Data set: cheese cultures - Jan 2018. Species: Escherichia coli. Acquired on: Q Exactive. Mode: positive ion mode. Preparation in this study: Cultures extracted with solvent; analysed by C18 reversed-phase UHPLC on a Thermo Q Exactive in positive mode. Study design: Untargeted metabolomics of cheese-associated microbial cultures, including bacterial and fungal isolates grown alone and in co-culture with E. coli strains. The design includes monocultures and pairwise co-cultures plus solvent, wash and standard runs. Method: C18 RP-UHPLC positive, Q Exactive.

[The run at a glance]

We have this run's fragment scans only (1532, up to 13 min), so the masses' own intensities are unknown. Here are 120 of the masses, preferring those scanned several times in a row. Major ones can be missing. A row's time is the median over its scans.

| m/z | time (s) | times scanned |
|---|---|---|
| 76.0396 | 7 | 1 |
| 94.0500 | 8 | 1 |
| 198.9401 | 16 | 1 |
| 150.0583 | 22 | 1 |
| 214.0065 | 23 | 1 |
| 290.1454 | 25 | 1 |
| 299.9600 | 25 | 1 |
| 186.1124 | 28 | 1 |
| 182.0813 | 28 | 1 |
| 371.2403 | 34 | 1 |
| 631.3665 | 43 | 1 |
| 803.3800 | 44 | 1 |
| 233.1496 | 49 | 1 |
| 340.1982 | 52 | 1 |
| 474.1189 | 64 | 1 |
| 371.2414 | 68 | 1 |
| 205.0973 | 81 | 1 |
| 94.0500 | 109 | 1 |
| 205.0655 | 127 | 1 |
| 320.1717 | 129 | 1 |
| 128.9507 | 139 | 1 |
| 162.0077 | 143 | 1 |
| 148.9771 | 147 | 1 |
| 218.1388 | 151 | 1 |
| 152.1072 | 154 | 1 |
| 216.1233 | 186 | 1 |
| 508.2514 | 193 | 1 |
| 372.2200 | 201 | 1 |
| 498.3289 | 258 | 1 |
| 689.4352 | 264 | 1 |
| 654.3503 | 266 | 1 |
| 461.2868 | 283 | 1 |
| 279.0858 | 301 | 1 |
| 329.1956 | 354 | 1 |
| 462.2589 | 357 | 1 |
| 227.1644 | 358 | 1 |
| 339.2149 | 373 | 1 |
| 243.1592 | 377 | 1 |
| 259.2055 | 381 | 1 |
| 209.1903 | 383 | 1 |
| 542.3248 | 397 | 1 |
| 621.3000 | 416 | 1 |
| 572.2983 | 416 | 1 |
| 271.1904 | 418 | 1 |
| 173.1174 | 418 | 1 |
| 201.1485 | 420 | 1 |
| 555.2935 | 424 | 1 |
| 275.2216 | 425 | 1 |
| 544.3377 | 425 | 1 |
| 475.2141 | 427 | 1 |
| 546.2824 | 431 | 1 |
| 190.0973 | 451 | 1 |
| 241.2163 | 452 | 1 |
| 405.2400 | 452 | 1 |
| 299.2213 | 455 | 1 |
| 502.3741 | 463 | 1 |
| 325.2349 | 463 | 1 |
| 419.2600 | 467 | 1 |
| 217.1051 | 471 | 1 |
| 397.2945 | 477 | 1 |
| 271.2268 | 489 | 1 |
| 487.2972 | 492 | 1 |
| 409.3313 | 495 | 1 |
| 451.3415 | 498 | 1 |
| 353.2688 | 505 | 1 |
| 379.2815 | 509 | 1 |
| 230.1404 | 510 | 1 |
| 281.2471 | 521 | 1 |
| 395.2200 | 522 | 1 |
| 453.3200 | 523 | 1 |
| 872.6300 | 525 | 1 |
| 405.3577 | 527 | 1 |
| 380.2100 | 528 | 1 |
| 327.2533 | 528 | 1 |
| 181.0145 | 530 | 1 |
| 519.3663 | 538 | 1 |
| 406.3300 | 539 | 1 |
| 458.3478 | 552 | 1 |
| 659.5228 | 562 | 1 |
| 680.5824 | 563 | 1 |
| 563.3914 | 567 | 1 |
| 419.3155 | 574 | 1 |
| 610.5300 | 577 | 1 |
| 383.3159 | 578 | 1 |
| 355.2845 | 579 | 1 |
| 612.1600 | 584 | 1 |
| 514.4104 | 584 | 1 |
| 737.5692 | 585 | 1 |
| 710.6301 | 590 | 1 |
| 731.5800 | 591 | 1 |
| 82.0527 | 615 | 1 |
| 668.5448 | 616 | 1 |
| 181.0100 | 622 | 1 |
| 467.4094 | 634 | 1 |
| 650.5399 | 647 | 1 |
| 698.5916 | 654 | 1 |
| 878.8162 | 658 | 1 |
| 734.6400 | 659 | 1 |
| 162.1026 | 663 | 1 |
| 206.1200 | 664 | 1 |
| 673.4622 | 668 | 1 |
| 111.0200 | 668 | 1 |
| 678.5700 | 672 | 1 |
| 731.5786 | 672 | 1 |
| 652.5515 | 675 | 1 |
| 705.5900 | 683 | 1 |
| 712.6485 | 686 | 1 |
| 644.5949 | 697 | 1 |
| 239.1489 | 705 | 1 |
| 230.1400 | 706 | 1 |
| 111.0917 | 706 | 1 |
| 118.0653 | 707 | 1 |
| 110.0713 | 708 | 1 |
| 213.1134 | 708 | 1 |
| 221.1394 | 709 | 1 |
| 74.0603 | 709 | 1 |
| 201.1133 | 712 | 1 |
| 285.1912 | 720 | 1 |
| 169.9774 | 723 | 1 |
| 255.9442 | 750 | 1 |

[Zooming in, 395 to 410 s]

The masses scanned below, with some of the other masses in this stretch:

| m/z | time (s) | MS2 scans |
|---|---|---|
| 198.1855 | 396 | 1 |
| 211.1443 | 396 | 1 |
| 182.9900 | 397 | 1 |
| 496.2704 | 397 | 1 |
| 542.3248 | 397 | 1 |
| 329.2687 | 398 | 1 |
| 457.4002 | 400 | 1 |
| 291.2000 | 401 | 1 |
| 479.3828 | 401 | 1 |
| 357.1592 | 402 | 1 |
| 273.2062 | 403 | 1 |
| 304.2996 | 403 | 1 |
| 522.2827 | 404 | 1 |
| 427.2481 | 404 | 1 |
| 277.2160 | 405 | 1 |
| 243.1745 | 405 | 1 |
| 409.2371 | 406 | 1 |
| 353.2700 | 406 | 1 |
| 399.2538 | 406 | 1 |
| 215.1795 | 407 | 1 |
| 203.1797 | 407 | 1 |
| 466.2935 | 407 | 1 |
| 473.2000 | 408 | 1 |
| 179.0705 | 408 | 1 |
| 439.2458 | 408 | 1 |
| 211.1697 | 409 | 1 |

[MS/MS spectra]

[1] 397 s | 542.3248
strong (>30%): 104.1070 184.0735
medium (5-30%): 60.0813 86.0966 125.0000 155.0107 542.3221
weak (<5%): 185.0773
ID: [M+H]+ of LPC 20:5, C28H48NO7P (rule-based lipid annotation).
Fragment ions:
- 542.3221: C28H49NO7P+ precursor
- 184.0735: C5H15NO4P+
- 155.0107: C3H8O5P+
- 125.0000: C2H6O4P+
- 104.1070: C5H14NO+
- 86.0966: C5H12N+
- 60.0813: C3H10N+

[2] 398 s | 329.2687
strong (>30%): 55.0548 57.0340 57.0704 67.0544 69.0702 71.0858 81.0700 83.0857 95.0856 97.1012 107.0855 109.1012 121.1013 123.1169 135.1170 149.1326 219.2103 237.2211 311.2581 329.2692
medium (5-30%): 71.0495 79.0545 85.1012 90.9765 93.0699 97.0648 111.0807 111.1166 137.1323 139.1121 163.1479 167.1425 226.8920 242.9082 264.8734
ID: [M+H]+ of MG 16:1, C19H36O4. (p = 0.98).
Fragment ions:
- 329.2692: C19H37O4+ precursor
- 311.2581: C19H35O3+
- 237.2211: C16H29O+
- 219.2103: C16H27+
- 167.1425: C11H19O+
- 163.1479: C12H19+
- 149.1326: C11H17+
- 139.1121: C9H15O+
- 137.1323: C10H17+
- 135.1170: C10H15+
- 123.1169: C9H15+
- 121.1013: C9H13+
- 111.1166: C8H15+
- 111.0807: C7H11O+
- 109.1012: C8H13+
- 107.0855: C8H11+
- 97.1012: C7H13+
- 97.0648: C6H9O+
- 95.0856: C7H11+
- 93.0699: C7H9+
- 85.1012: C6H13+
- 83.0857: C6H11+
- 81.0700: C6H9+
- 79.0545: C6H7+
- 71.0858: C5H11+
- 71.0495: C4H7O+
- 69.0702: C5H9+
- 67.0544: C5H7+
- 57.0704: C4H9+
- 57.0340: C3H5O+
- 55.0548: C4H7+

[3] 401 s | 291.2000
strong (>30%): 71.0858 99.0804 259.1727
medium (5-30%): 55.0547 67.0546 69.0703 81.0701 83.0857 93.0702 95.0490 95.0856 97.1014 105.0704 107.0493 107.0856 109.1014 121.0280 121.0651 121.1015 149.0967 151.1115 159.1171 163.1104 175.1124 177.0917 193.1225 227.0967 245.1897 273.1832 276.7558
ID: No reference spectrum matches. No confident formula. Neutral losses: CH4O to 259.1727. Fragments with one fitting formula: 99.0804 C6H11O+, 97.1014 C7H13+, 83.0857 C6H11+, 81.0701 C6H9+, 71.0858 C5H11+, 69.0703 C5H9+, 67.0546 C5H7+, 55.0547 C4H7+.

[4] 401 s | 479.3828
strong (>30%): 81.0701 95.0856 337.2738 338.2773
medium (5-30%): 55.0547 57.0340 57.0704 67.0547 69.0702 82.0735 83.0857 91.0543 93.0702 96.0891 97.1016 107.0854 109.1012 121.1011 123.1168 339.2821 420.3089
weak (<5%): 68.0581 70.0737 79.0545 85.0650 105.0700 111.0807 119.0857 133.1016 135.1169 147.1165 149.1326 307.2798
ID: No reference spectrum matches. No confident formula. Neutral losses: C3H9N to 420.3089. Fragments with one fitting formula: 123.1168 C9H15+, 121.1011 C9H13+, 109.1012 C8H13+, 107.0854 C8H11+, 97.1016 C7H13+, 95.0856 C7H11+, 93.0702 C7H9+, 91.0543 C7H7+, 83.0857 C6H11+, 81.0701 C6H9+, 69.0702 C5H9+, 67.0547 C5H7+, 57.0704 C4H9+, 57.0340 C3H5O+, 55.0547 C4H7+.

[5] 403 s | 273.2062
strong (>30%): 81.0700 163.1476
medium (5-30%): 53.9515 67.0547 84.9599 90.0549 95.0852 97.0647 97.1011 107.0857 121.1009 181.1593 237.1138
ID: Ion formula C15H29O4+; adduct and structure open. (p = 1.00).
Fragment ions:
- 181.1593: C12H21O+
- 163.1476: C12H19+
- 121.1009: C9H13+
- 107.0857: C8H11+
- 97.1011: C7H13+
- 97.0647: C6H9O+
- 95.0852: C7H11+
- 81.0700: C6H9+
- 67.0547: C5H7+

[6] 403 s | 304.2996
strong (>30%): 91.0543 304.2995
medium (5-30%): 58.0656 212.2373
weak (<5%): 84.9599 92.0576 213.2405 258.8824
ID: [M]+ of C21H38N: Benzododecinium, CCCCCCCCCCCC[N+](C)(C)Cc1ccccc1, or an isomer much like it. (p = 0.96).
Fragment ions:
- 304.2995: C21H38N+ precursor
- 212.2373: C14H30N+
- 91.0543: C7H7+
- 58.0656: C3H8N+

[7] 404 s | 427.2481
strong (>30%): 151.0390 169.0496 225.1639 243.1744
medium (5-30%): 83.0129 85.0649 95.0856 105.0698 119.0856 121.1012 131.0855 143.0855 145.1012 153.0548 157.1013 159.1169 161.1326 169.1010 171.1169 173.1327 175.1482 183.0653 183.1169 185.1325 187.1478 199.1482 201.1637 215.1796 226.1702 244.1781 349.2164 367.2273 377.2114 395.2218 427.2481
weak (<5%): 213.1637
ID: Ion formula C26H35O5+; adduct and structure open. (p = 0.99).
Fragment ions:
- 427.2481: C26H35O5+ precursor
- 395.2218: C25H31O4+
- 377.2114: C25H29O3+
- 367.2273: C24H31O3+
- 349.2164: C24H29O2+
- 243.1744: C17H23O+
- 225.1639: C17H21+
- 215.1796: C16H23+
- 213.1637: C16H21+
- 201.1637: C15H21+
- 199.1482: C15H19+
- 187.1478: C14H19+
- 185.1325: C14H17+
- 183.1169: C14H15+
- 183.0653: C9H11O4+
- 175.1482: C13H19+
- 173.1327: C13H17+
- 171.1169: C13H15+
- 169.1010: C13H13+
- 169.0496: C8H9O4+
- 161.1326: C12H17+
- 159.1169: C12H15+
- 157.1013: C12H13+
- 153.0548: C8H9O3+
- 151.0390: C8H7O3+
- 145.1012: C11H13+
- 143.0855: C11H11+
- 131.0855: C10H11+
- 121.1012: C9H13+
- 119.0856: C9H11+
- 105.0698: C8H9+
- 95.0856: C7H11+
- 85.0649: C5H9O+
- 83.0129: C4H3O2+

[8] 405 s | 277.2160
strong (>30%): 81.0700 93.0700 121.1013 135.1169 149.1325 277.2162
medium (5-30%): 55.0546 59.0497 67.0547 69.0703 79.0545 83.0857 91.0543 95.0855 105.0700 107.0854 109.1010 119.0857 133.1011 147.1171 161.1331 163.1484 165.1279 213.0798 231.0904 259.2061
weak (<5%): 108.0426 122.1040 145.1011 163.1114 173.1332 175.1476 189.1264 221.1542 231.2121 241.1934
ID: Ion formula C18H29O2+; adduct and structure open. (p = 1.00).
Fragment ions:
- 277.2162: C18H29O2+ precursor
- 259.2061: C18H27O+
- 221.1542: C14H21O2+
- 175.1476: C13H19+
- 173.1332: C13H17+
- 165.1279: C11H17O+
- 163.1484: C12H19+
- 163.1114: C11H15O+
- 161.1331: C12H17+
- 149.1325: C11H17+
- 147.1171: C11H15+
- 145.1011: C11H13+
- 135.1169: C10H15+
- 133.1011: C10H13+
- 121.1013: C9H13+
- 119.0857: C9H11+
- 109.1010: C8H13+
- 107.0854: C8H11+
- 105.0700: C8H9+
- 95.0855: C7H11+
- 93.0700: C7H9+
- 91.0543: C7H7+
- 83.0857: C6H11+
- 81.0700: C6H9+
- 79.0545: C6H7+
- 69.0703: C5H9+
- 67.0547: C5H7+
- 59.0497: C3H7O+
- 55.0546: C4H7+

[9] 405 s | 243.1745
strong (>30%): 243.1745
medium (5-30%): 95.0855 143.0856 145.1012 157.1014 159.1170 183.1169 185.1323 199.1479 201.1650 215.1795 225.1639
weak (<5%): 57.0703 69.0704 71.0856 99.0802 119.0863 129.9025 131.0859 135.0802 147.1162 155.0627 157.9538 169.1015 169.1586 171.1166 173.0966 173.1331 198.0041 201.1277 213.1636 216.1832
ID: Ion formula C17H23O+; adduct and structure open. (p = 0.99).
Fragment ions:
- 243.1745: C17H23O+ precursor
- 225.1639: C17H21+
- 215.1795: C16H23+
- 213.1636: C16H21+
- 201.1277: C14H17O+
- 199.1479: C15H19+
- 185.1323: C14H17+
- 183.1169: C14H15+
- 173.1331: C13H17+
- 173.0966: C12H13O+
- 171.1166: C13H15+
- 169.1015: C13H13+
- 159.1170: C12H15+
- 157.1014: C12H13+
- 147.1162: C11H15+
- 145.1012: C11H13+
- 143.0856: C11H11+
- 135.0802: C9H11O+
- 131.0859: C10H11+
- 119.0863: C9H11+
- 99.0802: C6H11O+
- 95.0855: C7H11+
- 71.0856: C5H11+
- 69.0704: C5H9+
- 57.0703: C4H9+

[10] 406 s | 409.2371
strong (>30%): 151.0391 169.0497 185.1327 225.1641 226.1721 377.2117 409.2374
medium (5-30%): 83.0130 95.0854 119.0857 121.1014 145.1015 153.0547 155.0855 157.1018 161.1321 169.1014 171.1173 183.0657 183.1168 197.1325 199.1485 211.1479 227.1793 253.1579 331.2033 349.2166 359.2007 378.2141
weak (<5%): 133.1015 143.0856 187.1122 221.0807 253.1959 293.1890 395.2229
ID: Tentative composition C26H33O4+. (p = 0.77).
Fragment ions:
- 409.2374: C26H33O4+ precursor
- 395.2229: C25H31O4+
- 377.2117: C25H29O3+
- 359.2007: C25H27O2+
- 349.2166: C24H29O2+
- 293.1890: C21H25O+
- 253.1959: C19H25+
- 253.1579: C18H21O+
- 227.1793: C17H23+
- 226.1721: C17H22+•
- 225.1641: C17H21+
- 221.0807: C12H13O4+
- 211.1479: C16H19+
- 199.1485: C15H19+
- 197.1325: C15H17+
- 187.1122: C13H15O+
- 185.1327: C14H17+
- 183.1168: C14H15+
- 183.0657: C9H11O4+
- 171.1173: C13H15+
- 169.1014: C13H13+
- 169.0497: C8H9O4+
- 161.1321: C12H17+
- 157.1018: C12H13+
- 155.0855: C12H11+
- 153.0547: C8H9O3+
- 151.0391: C8H7O3+
- 145.1015: C11H13+
- 143.0856: C11H11+
- 133.1015: C10H13+
- 121.1014: C9H13+
- 119.0857: C9H11+
- 95.0854: C7H11+
- 83.0130: C4H3O2+

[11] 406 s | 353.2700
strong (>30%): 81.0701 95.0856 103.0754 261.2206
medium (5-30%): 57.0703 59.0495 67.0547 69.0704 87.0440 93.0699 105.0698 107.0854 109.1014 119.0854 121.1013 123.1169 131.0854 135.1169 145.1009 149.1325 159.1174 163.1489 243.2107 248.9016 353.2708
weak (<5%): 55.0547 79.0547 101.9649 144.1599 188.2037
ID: C21H37O4+; most likely C21H36O4 as [M+H]+. No structure assigned. (p = 0.97).
Fragment ions:
- 353.2708: C21H37O4+ precursor
- 261.2206: C18H29O+
- 243.2107: C18H27+
- 163.1489: C12H19+
- 159.1174: C12H15+
- 149.1325: C11H17+
- 145.1009: C11H13+
- 135.1169: C10H15+
- 131.0854: C10H11+
- 123.1169: C9H15+
- 121.1013: C9H13+
- 119.0854: C9H11+
- 109.1014: C8H13+
- 107.0854: C8H11+
- 105.0698: C8H9+
- 103.0754: C5H11O2+
- 95.0856: C7H11+
- 93.0699: C7H9+
- 87.0440: C4H7O2+
- 81.0701: C6H9+
- 79.0547: C6H7+
- 69.0704: C5H9+
- 67.0547: C5H7+
- 59.0495: C3H7O+
- 57.0703: C4H9+
- 55.0547: C4H7+

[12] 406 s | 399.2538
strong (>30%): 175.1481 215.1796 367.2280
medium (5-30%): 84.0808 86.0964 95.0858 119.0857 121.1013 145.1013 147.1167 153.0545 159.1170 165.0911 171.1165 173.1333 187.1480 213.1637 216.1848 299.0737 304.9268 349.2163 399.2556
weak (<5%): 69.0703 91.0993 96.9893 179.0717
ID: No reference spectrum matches. No confident formula. Neutral losses: CH4O to 367.2280. Fragments with one fitting formula: 173.1333 C13H17+, 171.1165 C13H15+, 159.1170 C12H15+, 153.0545 C8H9O3+, 147.1167 C11H15+, 145.1013 C11H13+, 121.1013 C9H13+, 119.0857 C9H11+, 95.0858 C7H11+, 86.0964 C5H12N+, 84.0808 C5H10N+. Commonly read as 84.0808 (lysine or pipecolate immonium), though other structures fit.

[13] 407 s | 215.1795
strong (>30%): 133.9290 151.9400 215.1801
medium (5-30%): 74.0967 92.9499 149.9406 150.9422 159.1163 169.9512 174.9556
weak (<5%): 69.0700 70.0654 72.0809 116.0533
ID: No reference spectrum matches. No confident formula. Fragments with one fitting formula: 159.1163 C12H15+.

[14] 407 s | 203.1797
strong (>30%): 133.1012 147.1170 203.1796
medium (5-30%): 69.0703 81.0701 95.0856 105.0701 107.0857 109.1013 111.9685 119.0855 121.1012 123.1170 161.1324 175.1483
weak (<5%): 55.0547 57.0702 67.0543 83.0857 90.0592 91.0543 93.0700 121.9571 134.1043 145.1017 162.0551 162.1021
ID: Ion formula C15H23+; adduct and structure open. (p = 1.00).
Fragment ions:
- 203.1796: C15H23+ precursor
- 175.1483: C13H19+
- 161.1324: C12H17+
- 147.1170: C11H15+
- 145.1017: C11H13+
- 133.1012: C10H13+
- 123.1170: C9H15+
- 121.1012: C9H13+
- 119.0855: C9H11+
- 109.1013: C8H13+
- 107.0857: C8H11+
- 105.0701: C8H9+
- 95.0856: C7H11+
- 93.0700: C7H9+
- 91.0543: C7H7+
- 83.0857: C6H11+
- 81.0701: C6H9+
- 69.0703: C5H9+
- 67.0543: C5H7+
- 55.0547: C4H7+

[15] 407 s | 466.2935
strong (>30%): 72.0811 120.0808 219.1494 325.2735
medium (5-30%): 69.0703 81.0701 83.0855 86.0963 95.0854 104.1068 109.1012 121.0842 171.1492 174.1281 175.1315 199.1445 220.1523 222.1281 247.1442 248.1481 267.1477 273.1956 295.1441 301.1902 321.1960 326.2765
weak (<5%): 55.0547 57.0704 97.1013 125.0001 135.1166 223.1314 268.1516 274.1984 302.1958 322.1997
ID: A weak lead: LPE 17:1, C22H44NO7P, [M+H]+. This scan alone may not settle the call. (p = 0.51).
Fragment ions:
- 325.2735: C20H37O3+
- 222.1281: C16H16N+
- 174.1281: C12H16N+
- 120.0808: C8H10N+
- 109.1012: C8H13+
- 104.1068: C5H14NO+
- 95.0854: C7H11+
- 86.0963: C5H12N+
- 83.0855: C6H11+
- 81.0701: C6H9+
- 72.0811: C4H10N+
- 69.0703: C5H9+

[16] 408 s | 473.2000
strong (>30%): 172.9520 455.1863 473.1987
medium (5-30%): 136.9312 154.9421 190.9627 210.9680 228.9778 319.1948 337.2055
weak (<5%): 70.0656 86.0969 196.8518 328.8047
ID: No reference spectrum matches. No confident formula. Fragments with one fitting formula: 86.0969 C5H12N+, 70.0656 C4H8N+.

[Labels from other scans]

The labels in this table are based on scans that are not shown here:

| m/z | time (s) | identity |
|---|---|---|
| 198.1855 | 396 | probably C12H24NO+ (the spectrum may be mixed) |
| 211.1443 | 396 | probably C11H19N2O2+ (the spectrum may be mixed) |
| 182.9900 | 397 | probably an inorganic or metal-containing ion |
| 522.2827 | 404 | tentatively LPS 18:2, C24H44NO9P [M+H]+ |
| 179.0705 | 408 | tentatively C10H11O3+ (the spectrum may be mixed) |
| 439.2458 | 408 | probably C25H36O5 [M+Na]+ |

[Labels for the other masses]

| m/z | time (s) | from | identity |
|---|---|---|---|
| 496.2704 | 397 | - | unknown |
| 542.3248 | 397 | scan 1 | LPC 20:5, C28H48NO7P [M+H]+ |
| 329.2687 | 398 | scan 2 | MG 16:1, C19H36O4 [M+H]+ |
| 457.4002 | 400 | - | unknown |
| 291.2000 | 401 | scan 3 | unknown |
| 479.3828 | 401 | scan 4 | unknown |
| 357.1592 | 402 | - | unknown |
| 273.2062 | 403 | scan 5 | C15H29O4+ |
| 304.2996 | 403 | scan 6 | Benzododecinium or an isomer, C21H38N [M]+, usually a lab contaminant |
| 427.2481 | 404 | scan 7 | C26H35O5+ |
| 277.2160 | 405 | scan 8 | C18H29O2+ |
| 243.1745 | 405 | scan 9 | C17H23O+ |
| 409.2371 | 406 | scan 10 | tentatively C26H33O4+ |
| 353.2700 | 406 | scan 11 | probably C21H36O4 [M+H]+ |
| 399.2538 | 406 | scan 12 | unknown |
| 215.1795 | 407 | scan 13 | unknown |
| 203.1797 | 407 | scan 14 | C15H23+ |
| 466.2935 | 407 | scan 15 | tentatively LPE 17:1, C22H44NO7P [M+H]+ |
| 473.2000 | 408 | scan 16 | unknown |
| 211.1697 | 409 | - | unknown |